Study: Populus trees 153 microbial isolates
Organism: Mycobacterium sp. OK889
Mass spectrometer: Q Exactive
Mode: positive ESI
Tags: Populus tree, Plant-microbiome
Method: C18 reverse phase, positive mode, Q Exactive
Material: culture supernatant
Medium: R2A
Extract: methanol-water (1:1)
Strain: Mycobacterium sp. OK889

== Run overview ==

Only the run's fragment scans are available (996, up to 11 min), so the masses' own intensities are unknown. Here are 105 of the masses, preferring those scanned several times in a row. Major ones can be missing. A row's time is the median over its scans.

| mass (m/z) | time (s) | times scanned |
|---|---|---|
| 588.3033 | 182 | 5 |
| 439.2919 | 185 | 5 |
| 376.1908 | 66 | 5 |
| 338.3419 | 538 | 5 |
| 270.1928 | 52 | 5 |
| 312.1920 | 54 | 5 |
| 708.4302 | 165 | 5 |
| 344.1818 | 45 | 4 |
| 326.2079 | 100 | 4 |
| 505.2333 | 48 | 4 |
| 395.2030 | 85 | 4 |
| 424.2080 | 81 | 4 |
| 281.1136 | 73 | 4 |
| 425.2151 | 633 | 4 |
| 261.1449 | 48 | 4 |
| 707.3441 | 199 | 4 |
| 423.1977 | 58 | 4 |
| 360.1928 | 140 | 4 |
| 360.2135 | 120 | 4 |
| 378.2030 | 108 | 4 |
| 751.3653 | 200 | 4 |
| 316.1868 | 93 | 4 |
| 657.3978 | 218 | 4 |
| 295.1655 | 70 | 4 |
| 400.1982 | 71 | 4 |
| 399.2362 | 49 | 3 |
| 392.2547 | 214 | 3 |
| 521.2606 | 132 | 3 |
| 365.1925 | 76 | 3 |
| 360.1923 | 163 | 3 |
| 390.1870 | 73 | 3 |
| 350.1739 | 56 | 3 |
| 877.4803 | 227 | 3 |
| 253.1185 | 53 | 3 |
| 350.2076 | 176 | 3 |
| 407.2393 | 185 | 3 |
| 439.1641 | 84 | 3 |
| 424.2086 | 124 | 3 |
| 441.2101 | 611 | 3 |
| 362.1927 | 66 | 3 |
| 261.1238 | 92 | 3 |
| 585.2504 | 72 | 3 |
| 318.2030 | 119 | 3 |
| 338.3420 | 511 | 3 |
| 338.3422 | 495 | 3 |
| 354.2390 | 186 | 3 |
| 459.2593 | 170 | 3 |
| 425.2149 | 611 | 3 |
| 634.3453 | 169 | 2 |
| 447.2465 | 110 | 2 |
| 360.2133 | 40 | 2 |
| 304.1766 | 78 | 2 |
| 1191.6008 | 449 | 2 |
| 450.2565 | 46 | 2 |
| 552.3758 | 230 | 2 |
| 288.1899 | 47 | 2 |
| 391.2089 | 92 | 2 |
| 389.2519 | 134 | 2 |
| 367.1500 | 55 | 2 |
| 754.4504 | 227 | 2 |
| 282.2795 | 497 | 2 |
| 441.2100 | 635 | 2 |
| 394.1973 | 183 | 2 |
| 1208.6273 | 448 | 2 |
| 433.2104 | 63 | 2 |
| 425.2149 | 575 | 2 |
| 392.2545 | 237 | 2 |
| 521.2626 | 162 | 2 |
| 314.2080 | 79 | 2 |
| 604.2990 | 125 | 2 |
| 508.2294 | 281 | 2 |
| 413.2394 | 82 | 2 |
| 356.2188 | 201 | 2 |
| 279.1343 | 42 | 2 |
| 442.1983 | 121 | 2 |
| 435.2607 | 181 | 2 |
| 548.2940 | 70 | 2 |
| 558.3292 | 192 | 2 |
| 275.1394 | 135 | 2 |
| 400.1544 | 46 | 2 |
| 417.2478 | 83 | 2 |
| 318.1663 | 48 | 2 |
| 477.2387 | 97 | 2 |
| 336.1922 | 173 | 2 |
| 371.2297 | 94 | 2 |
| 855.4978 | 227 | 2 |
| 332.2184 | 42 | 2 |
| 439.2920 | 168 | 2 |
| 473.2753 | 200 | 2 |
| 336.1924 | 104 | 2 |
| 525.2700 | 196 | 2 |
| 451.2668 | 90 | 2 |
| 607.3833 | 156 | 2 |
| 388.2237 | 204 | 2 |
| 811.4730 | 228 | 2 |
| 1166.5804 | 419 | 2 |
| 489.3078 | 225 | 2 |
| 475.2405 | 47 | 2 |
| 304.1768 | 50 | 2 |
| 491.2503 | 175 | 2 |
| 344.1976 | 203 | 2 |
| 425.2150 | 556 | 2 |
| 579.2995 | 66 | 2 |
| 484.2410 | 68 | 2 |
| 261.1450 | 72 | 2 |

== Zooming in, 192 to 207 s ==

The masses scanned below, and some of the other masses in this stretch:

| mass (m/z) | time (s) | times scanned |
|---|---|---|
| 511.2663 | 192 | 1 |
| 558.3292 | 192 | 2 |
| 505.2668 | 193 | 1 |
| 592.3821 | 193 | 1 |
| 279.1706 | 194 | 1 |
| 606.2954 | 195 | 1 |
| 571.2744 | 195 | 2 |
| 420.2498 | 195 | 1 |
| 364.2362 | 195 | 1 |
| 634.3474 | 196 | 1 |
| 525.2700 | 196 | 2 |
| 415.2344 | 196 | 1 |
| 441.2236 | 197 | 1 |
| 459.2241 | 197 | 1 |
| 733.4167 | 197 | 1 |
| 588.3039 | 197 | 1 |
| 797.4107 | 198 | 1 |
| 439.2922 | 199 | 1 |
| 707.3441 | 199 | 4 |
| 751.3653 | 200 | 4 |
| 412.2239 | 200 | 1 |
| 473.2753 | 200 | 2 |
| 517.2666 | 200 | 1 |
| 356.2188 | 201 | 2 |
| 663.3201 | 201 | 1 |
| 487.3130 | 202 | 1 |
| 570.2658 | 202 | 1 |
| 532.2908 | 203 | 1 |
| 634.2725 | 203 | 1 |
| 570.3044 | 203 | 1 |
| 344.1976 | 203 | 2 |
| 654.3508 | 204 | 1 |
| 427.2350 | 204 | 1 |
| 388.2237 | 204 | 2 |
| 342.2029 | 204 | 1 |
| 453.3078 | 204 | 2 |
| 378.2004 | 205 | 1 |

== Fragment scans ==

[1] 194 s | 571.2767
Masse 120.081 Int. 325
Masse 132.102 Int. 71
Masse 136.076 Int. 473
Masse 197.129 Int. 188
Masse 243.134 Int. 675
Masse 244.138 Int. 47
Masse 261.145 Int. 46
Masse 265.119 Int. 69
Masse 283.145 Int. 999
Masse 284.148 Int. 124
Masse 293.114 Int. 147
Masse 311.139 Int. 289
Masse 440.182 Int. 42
C29H39N4O8+; most likely C29H38N4O8 as [M+H]+. No structure assigned. Confidence 1.00. Likely class: Polypeptides.
Peak assignments: 132.102: C6H14NO2+; 197.129: C10H17N2O2+; 243.134: C11H19N2O4+; 261.145: C11H21N2O5+; 265.119: C13H17N2O4+; 283.145: C17H19N2O2+; 293.114: C14H17N2O5+; 311.139: C18H19N2O3+; 440.182: C23H26N3O6+
Ranked candidates for C29H38N4O8 [M+H]+: CC(C)CC(NC(=O)C(CCC(=O)O)NC(=O)C(Cc1ccc(O)cc1)NC(=O)C(N)Cc1ccccc1)C(=O)O (in silico), p=7%; CCC(C)C(NC(=O)C(CCC(=O)O)NC(=O)C(Cc1ccc(O)cc1)NC(=O)C(N)Cc1ccccc1)C(=O)O (in silico), p=6%; not listed, p=87%

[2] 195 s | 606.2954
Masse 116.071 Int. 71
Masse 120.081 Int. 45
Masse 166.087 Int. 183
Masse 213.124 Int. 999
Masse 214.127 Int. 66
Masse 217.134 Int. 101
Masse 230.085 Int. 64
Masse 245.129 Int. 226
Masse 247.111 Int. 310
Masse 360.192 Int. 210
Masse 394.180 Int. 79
C29H44N5O7S+; most likely C29H43N5O7S as [M+H]+. No structure assigned. Confidence 0.85. Likely class: Polypeptides.
Peak assignments: 116.071: C5H10NO2+; 166.087: C9H12NO2+; 213.124: C10H17N2O3+; 217.134: C13H17N2O+; 230.085: C10H16NO3S+; 245.129: C14H17N2O2+

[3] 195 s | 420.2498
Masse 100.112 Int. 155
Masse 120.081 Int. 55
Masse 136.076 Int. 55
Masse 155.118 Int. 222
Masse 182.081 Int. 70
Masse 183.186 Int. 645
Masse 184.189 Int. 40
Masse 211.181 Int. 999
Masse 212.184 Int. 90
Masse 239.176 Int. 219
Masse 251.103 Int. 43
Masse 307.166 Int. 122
Ion formula probably C22H34N3O5+. Confidence 0.64.
Peak assignments: 100.112: C6H14N+; 155.118: C8H15N2O+; 182.081: C9H12NO3+; 183.186: C11H23N2+; 211.181: C12H23N2O+; 239.176: C13H23N2O2+; 251.103: C12H15N2O4+; 307.166: C16H23N2O4+

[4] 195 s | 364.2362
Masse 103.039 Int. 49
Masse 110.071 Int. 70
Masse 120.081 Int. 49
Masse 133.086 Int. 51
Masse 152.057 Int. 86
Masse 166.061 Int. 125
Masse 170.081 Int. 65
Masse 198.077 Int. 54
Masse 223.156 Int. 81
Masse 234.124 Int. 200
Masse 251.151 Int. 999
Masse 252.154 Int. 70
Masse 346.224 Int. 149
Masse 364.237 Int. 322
Ion formula probably C18H30N5O3+. Confidence 0.53.
Peak assignments: 103.039: C4H7O3+; 110.071: C5H8N3+; 152.057: C5H6N5O+; 166.061: C7H8N3O2+; 170.081: C8H12NO3+; 223.156: C11H19N4O+; 234.124: C12H16N3O2+; 251.151: C12H19N4O2+; 346.224: C18H28N5O2+ loss of H2O; 364.237: C18H30N5O3+ precursor

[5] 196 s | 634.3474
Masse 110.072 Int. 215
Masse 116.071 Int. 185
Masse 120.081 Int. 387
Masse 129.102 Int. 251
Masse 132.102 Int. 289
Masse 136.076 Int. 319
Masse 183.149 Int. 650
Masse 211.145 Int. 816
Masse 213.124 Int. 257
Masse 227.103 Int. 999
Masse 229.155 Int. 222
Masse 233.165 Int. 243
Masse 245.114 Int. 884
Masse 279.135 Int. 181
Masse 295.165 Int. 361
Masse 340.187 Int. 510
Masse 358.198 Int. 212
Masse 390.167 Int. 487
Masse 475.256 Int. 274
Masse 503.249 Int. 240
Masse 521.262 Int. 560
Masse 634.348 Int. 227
Tentatively CCC(C)C(NC(=O)C(Cc1ccc(O)cc1)NC(=O)C(CC(C)C)NC(=O)C1CCCN1C(=O)C(N)CCC(=O)O)C(=O)O or a related isomer (C31H47N5O9, [M+H]+). Confidence 0.51. Likely class: Polypeptides.
Peak assignments: 110.072: C5H8N3+; 116.071: C5H10NO2+; 132.102: C6H14NO2+; 183.149: C10H19N2O+; 211.145: C11H19N2O2+; 213.124: C10H17N2O3+; 227.103: C10H15N2O4+; 229.155: C11H21N2O3+; 233.165: C14H21N2O+; 245.114: C10H17N2O5+; 279.135: C14H19N2O4+; 295.165: C15H23N2O4+; 340.187: C16H26N3O5+; 358.198: C16H28N3O6+; 390.167: C19H24N3O6+; 475.256: C24H35N4O6+; 503.249: C25H35N4O7+; 521.262: C25H37N4O8+; 634.348: C31H48N5O9+ precursor

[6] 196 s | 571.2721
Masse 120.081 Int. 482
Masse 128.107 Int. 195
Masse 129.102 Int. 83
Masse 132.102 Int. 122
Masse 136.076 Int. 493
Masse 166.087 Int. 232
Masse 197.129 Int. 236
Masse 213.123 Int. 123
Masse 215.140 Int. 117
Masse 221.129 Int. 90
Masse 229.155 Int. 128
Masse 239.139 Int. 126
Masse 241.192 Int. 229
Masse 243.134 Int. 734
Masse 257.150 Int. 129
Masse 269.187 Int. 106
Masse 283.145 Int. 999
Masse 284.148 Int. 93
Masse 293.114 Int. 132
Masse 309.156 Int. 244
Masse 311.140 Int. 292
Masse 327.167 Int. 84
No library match. No formula scored well. Fragments with one fitting formula: 132.102 C6H14NO2+, 128.107 C7H14NO+.

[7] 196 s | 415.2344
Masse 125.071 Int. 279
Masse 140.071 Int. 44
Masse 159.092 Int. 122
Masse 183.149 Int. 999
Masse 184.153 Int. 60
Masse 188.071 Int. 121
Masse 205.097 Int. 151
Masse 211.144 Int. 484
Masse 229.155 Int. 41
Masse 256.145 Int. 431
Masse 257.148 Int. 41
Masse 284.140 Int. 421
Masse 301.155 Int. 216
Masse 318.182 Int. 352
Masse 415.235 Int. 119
Tentatively CCC(C)C(NC(=O)C(Cc1c[nH]c2ccccc12)NC(=O)C1CCCN1)C(=O)O or a related isomer (C22H30N4O4, [M+H]+). Confidence 0.51. Likely class: Carboxylic acids and derivatives.
Peak assignments: 125.071: C6H9N2O+; 140.071: C7H10NO2+; 159.092: C10H11N2+; 183.149: C10H19N2O+; 188.071: C11H10NO2+; 205.097: C11H13N2O2+; 211.144: C11H19N2O2+; 229.155: C11H21N2O3+; 256.145: C15H18N3O+; 284.140: C16H18N3O2+; 301.155: C17H21N2O3+; 318.182: C17H24N3O3+ loss of C5H7NO; 415.235: C22H31N4O4+ precursor

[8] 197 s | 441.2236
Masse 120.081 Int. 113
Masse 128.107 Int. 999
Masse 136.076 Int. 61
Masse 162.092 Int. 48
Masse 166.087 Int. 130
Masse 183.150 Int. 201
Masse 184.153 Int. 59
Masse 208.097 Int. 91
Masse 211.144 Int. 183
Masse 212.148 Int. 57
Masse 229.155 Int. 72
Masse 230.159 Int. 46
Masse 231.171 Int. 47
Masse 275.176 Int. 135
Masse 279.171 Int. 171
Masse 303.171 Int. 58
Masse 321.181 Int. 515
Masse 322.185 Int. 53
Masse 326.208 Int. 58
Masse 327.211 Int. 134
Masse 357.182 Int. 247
C21H33N2O8+; most likely C21H32N2O8 as [M+H]+. No structure assigned. Confidence 0.83. Likely class: Carboxylic acids and derivatives.
Peak assignments: 128.107: C7H14NO+; 162.092: C10H12NO+; 166.087: C9H12NO2+; 183.150: C10H19N2O+; 208.097: C11H14NO3+; 211.144: C11H19N2O2+; 229.155: C11H21N2O3+; 231.171: C11H23N2O3+; 275.176: C16H23N2O2+; 279.171: C15H23N2O3+; 303.171: C17H23N2O3+; 321.181: C17H25N2O4+; 357.182: C20H25N2O4+
Ranked candidates for C21H32N2O8 [M+H]+: CC(C)CC(NC1OC(CO)C(O)C(O)C1O)C(=O)NC(Cc1ccccc1)C(=O)O (in silico), p=11%; not listed, p=89%

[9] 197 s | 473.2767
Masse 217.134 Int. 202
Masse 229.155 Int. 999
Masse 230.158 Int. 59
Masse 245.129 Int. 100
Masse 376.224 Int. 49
C25H37N4O5+; most likely C25H36N4O5 as [M+H]+. No structure assigned. Confidence 1.00. Likely class: Polypeptides.
Peak assignments: 217.134: C13H17N2O+; 229.155: C11H21N2O3+; 245.129: C14H17N2O2+; 376.224: C20H30N3O4+ loss of C5H7NO
Ranked candidates for C25H36N4O5 [M+H]+: CCC(C)C(NC(=O)C1CCCN1C(=O)C(Cc1ccccc1)NC(=O)C1CCCN1)C(=O)O (in silico), p=19%; CC(C)CC(NC(=O)C1CCCN1C(=O)C(Cc1ccccc1)NC(=O)C1CCCN1)C(=O)O (in silico), p=3%; not listed, p=78%

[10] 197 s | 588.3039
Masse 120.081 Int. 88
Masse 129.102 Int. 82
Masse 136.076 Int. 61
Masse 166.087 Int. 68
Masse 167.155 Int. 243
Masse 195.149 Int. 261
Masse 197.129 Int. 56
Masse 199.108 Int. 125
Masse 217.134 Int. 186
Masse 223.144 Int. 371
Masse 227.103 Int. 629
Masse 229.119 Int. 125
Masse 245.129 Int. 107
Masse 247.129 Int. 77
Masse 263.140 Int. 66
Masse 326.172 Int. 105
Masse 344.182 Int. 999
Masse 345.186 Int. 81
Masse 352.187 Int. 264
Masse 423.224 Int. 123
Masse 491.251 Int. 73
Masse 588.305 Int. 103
C29H42N5O8+; most likely C29H41N5O8 as [M+H]+. No structure assigned. Confidence 0.95.
Peak assignments: 166.087: C9H12NO2+; 167.155: C10H19N2+; 195.149: C11H19N2O+; 197.129: C10H17N2O2+; 199.108: C9H15N2O3+; 217.134: C13H17N2O+; 223.144: C12H19N2O2+; 227.103: C10H15N2O4+; 229.119: C10H17N2O4+; 245.129: C14H17N2O2+; 247.129: C10H19N2O5+; 263.140: C14H19N2O3+; 326.172: C15H24N3O5+; 344.182: C15H26N3O6+; 352.187: C17H26N3O5+; 423.224: C20H31N4O6+; 491.251: C24H35N4O7+ loss of C5H7NO; 588.305: C29H42N5O8+ precursor

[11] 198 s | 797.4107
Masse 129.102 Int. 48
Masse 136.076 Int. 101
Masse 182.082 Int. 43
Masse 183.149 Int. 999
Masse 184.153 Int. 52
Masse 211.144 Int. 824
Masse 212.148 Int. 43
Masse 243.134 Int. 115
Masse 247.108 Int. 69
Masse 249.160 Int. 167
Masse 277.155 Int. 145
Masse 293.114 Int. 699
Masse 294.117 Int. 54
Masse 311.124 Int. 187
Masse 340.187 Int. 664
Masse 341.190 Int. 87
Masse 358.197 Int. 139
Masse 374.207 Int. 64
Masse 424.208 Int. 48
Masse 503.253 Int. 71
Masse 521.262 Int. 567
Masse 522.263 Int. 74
C40H57N6O11+; most likely C40H56N6O11 as [M+H]+. No structure assigned. Confidence 0.80.
Peak assignments: 182.082: C9H12NO3+; 183.149: C10H19N2O+; 211.144: C11H19N2O2+; 243.134: C11H19N2O4+; 247.108: C13H15N2O3+; 249.160: C14H21N2O2+; 277.155: C15H21N2O3+; 293.114: C14H17N2O5+; 340.187: C16H26N3O5+; 358.197: C16H28N3O6+; 374.207: C20H28N3O4+; 424.208: C20H30N3O7+; 521.262: C25H37N4O8+

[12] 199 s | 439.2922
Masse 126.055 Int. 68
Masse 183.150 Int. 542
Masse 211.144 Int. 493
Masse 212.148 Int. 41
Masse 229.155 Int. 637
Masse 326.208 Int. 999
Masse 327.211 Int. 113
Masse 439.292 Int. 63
C22H39N4O5+; most likely C22H38N4O5 as [M+H]+. No structure assigned. Confidence 1.00. Likely class: Polypeptides.
Peak assignments: 126.055: C6H8NO2+; 183.150: C10H19N2O+; 211.144: C11H19N2O2+; 229.155: C11H21N2O3+; 326.208: C16H28N3O4+; 439.292: C22H39N4O5+ precursor
Ranked candidates for C22H38N4O5 [M+H]+: CC(C)CC(N)C(=O)N1CCCC1C(=O)N1CCCC1C(=O)NC(CC(C)C)C(=O)O, p=9%; CCC(C)C(N)C(=O)N1CCCC1C(=O)N1CCCC1C(=O)NC(CC(C)C)C(=O)O (in silico), p=7%; CCC(C)C(NC(=O)C1CCCN1C(=O)C1CCCN1C(=O)C(N)CC(C)C)C(=O)O (in silico), p=4%; CCC(C)C(N)C(=O)N1CCCC1C(=O)N1CCCC1C(=O)NC(C(=O)O)C(C)CC (in silico), p=4%; not listed, p=76%

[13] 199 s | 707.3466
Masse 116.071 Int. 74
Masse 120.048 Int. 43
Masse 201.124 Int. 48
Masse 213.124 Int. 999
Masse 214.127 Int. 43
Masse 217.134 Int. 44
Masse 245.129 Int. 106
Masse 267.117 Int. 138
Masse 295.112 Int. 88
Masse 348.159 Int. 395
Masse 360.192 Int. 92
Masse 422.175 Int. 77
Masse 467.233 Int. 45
C33H51N6O9S+; most likely C33H50N6O9S as [M+H]+. No structure assigned. Confidence 0.90. Likely class: Polypeptides.
Peak assignments: 116.071: C5H10NO2+; 120.048: C4H10NOS+; 201.124: C9H17N2O3+; 213.124: C10H17N2O3+; 217.134: C13H17N2O+; 245.129: C14H17N2O2+; 422.175: C20H28N3O5S+
Ranked candidates for C33H50N6O9S [M+H]+: CC(C)C(NC(=O)C(N)C(C)O)C(=O)NC(CCS(C)=O)C(=O)NC(Cc1ccccc1)C(=O)N1CCCC1C(=O)N1CCCC1C(=O)O (in silico), p=11%; not listed, p=89%

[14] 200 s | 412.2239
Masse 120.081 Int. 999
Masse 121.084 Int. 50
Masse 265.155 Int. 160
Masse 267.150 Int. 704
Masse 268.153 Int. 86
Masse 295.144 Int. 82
[M+H]+ of C23H29N3O4; probably Phe-Phe-Val, CC(C)C(NC(=O)C(Cc1ccccc1)NC(=O)C(N)Cc1ccccc1)C(=O)O or a near isomer. Confidence 0.73. Likely class: Carboxylic acids and derivatives.
Peak assignments: 265.155: C14H21N2O3+; 267.150: C17H19N2O+; 295.144: C18H19N2O2+

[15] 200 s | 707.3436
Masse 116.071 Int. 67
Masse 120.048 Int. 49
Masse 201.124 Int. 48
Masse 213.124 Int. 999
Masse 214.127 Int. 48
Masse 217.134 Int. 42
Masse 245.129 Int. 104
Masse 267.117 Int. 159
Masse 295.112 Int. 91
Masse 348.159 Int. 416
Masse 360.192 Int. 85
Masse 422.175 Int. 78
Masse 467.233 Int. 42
C33H51N6O9S+; most likely C33H50N6O9S as [M+H]+. No structure assigned. Confidence 0.90. Likely class: Polypeptides.
Peak assignments: 116.071: C5H10NO2+; 120.048: C4H10NOS+; 201.124: C9H17N2O3+; 213.124: C10H17N2O3+; 217.134: C13H17N2O+; 245.129: C14H17N2O2+; 422.175: C20H28N3O5S+
Ranked candidates for C33H50N6O9S [M+H]+: CC(C)C(NC(=O)C(N)C(C)O)C(=O)NC(CCS(C)=O)C(=O)NC(Cc1ccccc1)C(=O)N1CCCC1C(=O)N1CCCC1C(=O)O (in silico), p=11%; not listed, p=89%

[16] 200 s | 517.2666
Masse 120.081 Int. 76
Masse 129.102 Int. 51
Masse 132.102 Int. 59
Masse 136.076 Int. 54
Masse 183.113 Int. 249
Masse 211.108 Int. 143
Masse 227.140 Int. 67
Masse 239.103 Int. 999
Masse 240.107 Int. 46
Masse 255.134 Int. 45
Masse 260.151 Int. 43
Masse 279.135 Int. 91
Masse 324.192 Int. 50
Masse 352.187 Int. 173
Ion formula probably C26H37N4O7+. Confidence 0.55.
Peak assignments: 132.102: C6H14NO2+; 183.113: C9H15N2O2+; 211.108: C10H15N2O3+; 227.140: C11H19N2O3+; 239.103: C11H15N2O4+; 255.134: C12H19N2O4+; 279.135: C14H19N2O4+; 324.192: C16H26N3O4+; 352.187: C17H26N3O5+
Ranked candidates for C26H36N4O7 [M+H]+: CC(C)CC(NC(=O)C1CC(O)CN1C(=O)C1CCCN1C=O)C(=O)NC(Cc1ccccc1)C(=O)O (in silico), p=7%; CCC(C)C(NC(=O)C1CC(O)CN1C(=O)C1CCCN1C=O)C(=O)NC(Cc1ccccc1)C(=O)O (in silico), p=4%; not listed, p=89%

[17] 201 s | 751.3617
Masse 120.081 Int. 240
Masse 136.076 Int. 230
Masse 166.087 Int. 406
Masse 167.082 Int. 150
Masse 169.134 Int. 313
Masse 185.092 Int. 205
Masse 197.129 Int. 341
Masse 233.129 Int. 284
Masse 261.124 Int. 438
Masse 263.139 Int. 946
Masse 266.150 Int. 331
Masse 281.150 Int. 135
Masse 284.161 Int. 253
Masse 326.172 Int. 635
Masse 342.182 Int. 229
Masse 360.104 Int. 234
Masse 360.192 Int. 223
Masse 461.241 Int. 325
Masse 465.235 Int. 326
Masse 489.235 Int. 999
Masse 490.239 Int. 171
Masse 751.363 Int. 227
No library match. Ranked ion formulas (unconfirmed): C32H55N4O16+ 0.18. Fragments with one fitting formula: 169.134 C9H17N2O+, 167.082 C8H11N2O2+.

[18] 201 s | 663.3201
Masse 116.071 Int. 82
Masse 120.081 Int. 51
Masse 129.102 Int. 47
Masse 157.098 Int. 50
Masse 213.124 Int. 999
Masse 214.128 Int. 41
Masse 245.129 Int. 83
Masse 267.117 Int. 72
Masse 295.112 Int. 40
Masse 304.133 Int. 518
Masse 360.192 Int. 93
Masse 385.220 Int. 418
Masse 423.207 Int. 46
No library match. No formula scored well. Fragments with one fitting formula: 157.098 C7H13N2O2+, 116.071 C5H10NO2+.

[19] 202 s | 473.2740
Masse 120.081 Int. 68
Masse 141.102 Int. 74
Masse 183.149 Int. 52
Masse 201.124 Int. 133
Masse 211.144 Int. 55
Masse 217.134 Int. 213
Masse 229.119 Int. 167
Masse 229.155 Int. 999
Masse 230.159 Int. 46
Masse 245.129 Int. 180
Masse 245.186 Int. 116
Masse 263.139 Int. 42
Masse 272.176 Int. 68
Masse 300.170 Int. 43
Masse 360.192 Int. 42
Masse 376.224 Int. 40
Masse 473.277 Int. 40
Ion formula probably C25H37N4O5+. This scan alone may not settle the call. Confidence 0.67.
Peak assignments: 141.102: C7H13N2O+; 183.149: C10H19N2O+; 201.124: C9H17N2O3+; 211.144: C11H19N2O2+; 217.134: C13H17N2O+; 229.119: C10H17N2O4+; 229.155: C11H21N2O3+; 245.129: C14H17N2O2+; 245.186: C12H25N2O3+; 263.139: C14H19N2O3+; 272.176: C16H22N3O+; 300.170: C17H22N3O2+; 360.192: C19H26N3O4+; 376.224: C20H30N3O4+ loss of C5H7NO; 473.277: C25H37N4O5+ precursor
Ranked candidates for C25H36N4O5 [M+H]+: CCC(C)C(NC(=O)C1CCCN1C(=O)C(Cc1ccccc1)NC(=O)C1CCCN1)C(=O)O (in silico), p=12%; not listed, p=88%

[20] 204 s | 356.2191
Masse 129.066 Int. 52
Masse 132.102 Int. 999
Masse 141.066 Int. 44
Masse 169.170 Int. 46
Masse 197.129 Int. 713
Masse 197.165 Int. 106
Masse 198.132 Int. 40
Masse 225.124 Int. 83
C17H30N3O5+; most likely C17H29N3O5 as [M+H]+. No structure assigned. Confidence 0.90.
Peak assignments: 129.066: C5H9N2O2+; 132.102: C6H14NO2+; 141.066: C6H9N2O2+; 169.170: C10H21N2+; 197.129: C10H17N2O2+; 197.165: C11H21N2O+; 225.124: C11H17N2O3+

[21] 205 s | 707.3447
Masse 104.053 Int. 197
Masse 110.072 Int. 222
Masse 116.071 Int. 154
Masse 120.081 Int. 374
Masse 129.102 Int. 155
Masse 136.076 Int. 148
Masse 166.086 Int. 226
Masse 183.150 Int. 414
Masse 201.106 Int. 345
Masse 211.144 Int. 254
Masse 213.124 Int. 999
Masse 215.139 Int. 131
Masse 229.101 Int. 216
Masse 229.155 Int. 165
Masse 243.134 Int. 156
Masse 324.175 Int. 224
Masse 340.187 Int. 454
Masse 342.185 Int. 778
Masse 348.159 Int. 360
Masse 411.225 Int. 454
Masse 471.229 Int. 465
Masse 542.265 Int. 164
C33H51N6O9S+; most likely C33H50N6O9S as [M+H]+. No structure assigned. Confidence 0.97. Likely class: Polypeptides.
Peak assignments: 104.053: C4H10NS+; 110.072: C5H8N3+; 116.071: C5H10NO2+; 166.086: C9H12NO2+; 183.150: C10H19N2O+; 201.106: C9H17N2OS+; 211.144: C11H19N2O2+; 213.124: C10H17N2O3+; 215.139: C10H19N2O3+; 229.155: C11H21N2O3+; 243.134: C11H19N2O4+; 340.187: C16H26N3O5+; 411.225: C19H31N4O6+
Ranked candidates for C33H50N6O9S [M+H]+: CSCCC(N)C(=O)N1CCCC1C(=O)NC(CC(C)C)C(=O)NC(CCC(=O)O)C(=O)NC(C)C(=O)NC(Cc1ccccc1)C(=O)O (in silico), p=10%; not listed, p=90%

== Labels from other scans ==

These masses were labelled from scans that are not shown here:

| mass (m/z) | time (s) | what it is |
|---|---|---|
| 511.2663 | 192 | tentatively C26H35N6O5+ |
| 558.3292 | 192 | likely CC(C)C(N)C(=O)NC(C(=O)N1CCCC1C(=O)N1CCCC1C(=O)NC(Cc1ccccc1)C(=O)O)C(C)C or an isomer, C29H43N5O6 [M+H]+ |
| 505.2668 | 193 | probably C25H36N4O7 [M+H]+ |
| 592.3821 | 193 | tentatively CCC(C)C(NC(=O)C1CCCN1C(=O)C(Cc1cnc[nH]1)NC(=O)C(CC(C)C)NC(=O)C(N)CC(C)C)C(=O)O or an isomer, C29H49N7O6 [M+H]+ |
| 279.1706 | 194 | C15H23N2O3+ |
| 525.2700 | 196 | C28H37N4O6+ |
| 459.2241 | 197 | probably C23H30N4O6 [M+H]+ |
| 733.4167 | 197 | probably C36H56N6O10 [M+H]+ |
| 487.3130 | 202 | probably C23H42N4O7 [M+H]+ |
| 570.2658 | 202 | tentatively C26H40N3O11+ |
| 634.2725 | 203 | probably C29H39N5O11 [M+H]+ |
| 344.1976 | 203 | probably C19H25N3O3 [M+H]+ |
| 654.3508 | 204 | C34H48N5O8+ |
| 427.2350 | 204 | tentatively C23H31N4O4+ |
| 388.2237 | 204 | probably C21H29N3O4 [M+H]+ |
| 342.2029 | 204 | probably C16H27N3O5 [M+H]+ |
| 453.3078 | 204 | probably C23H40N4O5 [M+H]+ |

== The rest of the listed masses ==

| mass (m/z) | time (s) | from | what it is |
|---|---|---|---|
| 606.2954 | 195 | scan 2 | probably C29H43N5O7S [M+H]+ |
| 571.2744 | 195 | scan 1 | probably C29H38N4O8 [M+H]+ |
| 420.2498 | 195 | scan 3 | tentatively C22H34N3O5+ |
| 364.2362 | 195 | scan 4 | tentatively C18H30N5O3+ |
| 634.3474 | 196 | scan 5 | tentatively CCC(C)C(NC(=O)C(Cc1ccc(O)cc1)NC(=O)C(CC(C)C)NC(=O)C1CCCN1C(=O)C(N)CCC(=O)O)C(=O)O or an isomer, C31H47N5O9 [M+H]+ |
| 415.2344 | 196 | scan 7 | tentatively CCC(C)C(NC(=O)C(Cc1c[nH]c2ccccc12)NC(=O)C1CCCN1)C(=O)O or an isomer, C22H30N4O4 [M+H]+ |
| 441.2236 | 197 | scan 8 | probably C21H32N2O8 [M+H]+ |
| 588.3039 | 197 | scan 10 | probably C29H41N5O8 [M+H]+ |
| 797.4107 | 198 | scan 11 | probably C40H56N6O11 [M+H]+ |
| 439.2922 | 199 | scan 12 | probably C22H38N4O5 [M+H]+ |
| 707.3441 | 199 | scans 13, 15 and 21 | probably C33H50N6O9S [M+H]+ |
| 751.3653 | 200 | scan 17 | unknown |
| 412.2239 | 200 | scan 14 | likely Phe-Phe-Val or an isomer, C23H29N3O4 [M+H]+ |
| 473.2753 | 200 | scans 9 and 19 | probably C25H36N4O5 [M+H]+ |
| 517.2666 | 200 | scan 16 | tentatively C26H37N4O7+ |
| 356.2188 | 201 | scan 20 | probably C17H29N3O5 [M+H]+ |
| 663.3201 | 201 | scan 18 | unknown |
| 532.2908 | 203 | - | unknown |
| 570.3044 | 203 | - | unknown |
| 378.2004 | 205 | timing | probably [M+Na]+ of the molecule that gives 356.2188 (C17H29N3O5) |

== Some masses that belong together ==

- At 201 s, 2 masses probably come from one molecule, C17H29N3O5: 356.2188 [M+H]+ and 378.2004 [M+Na]+.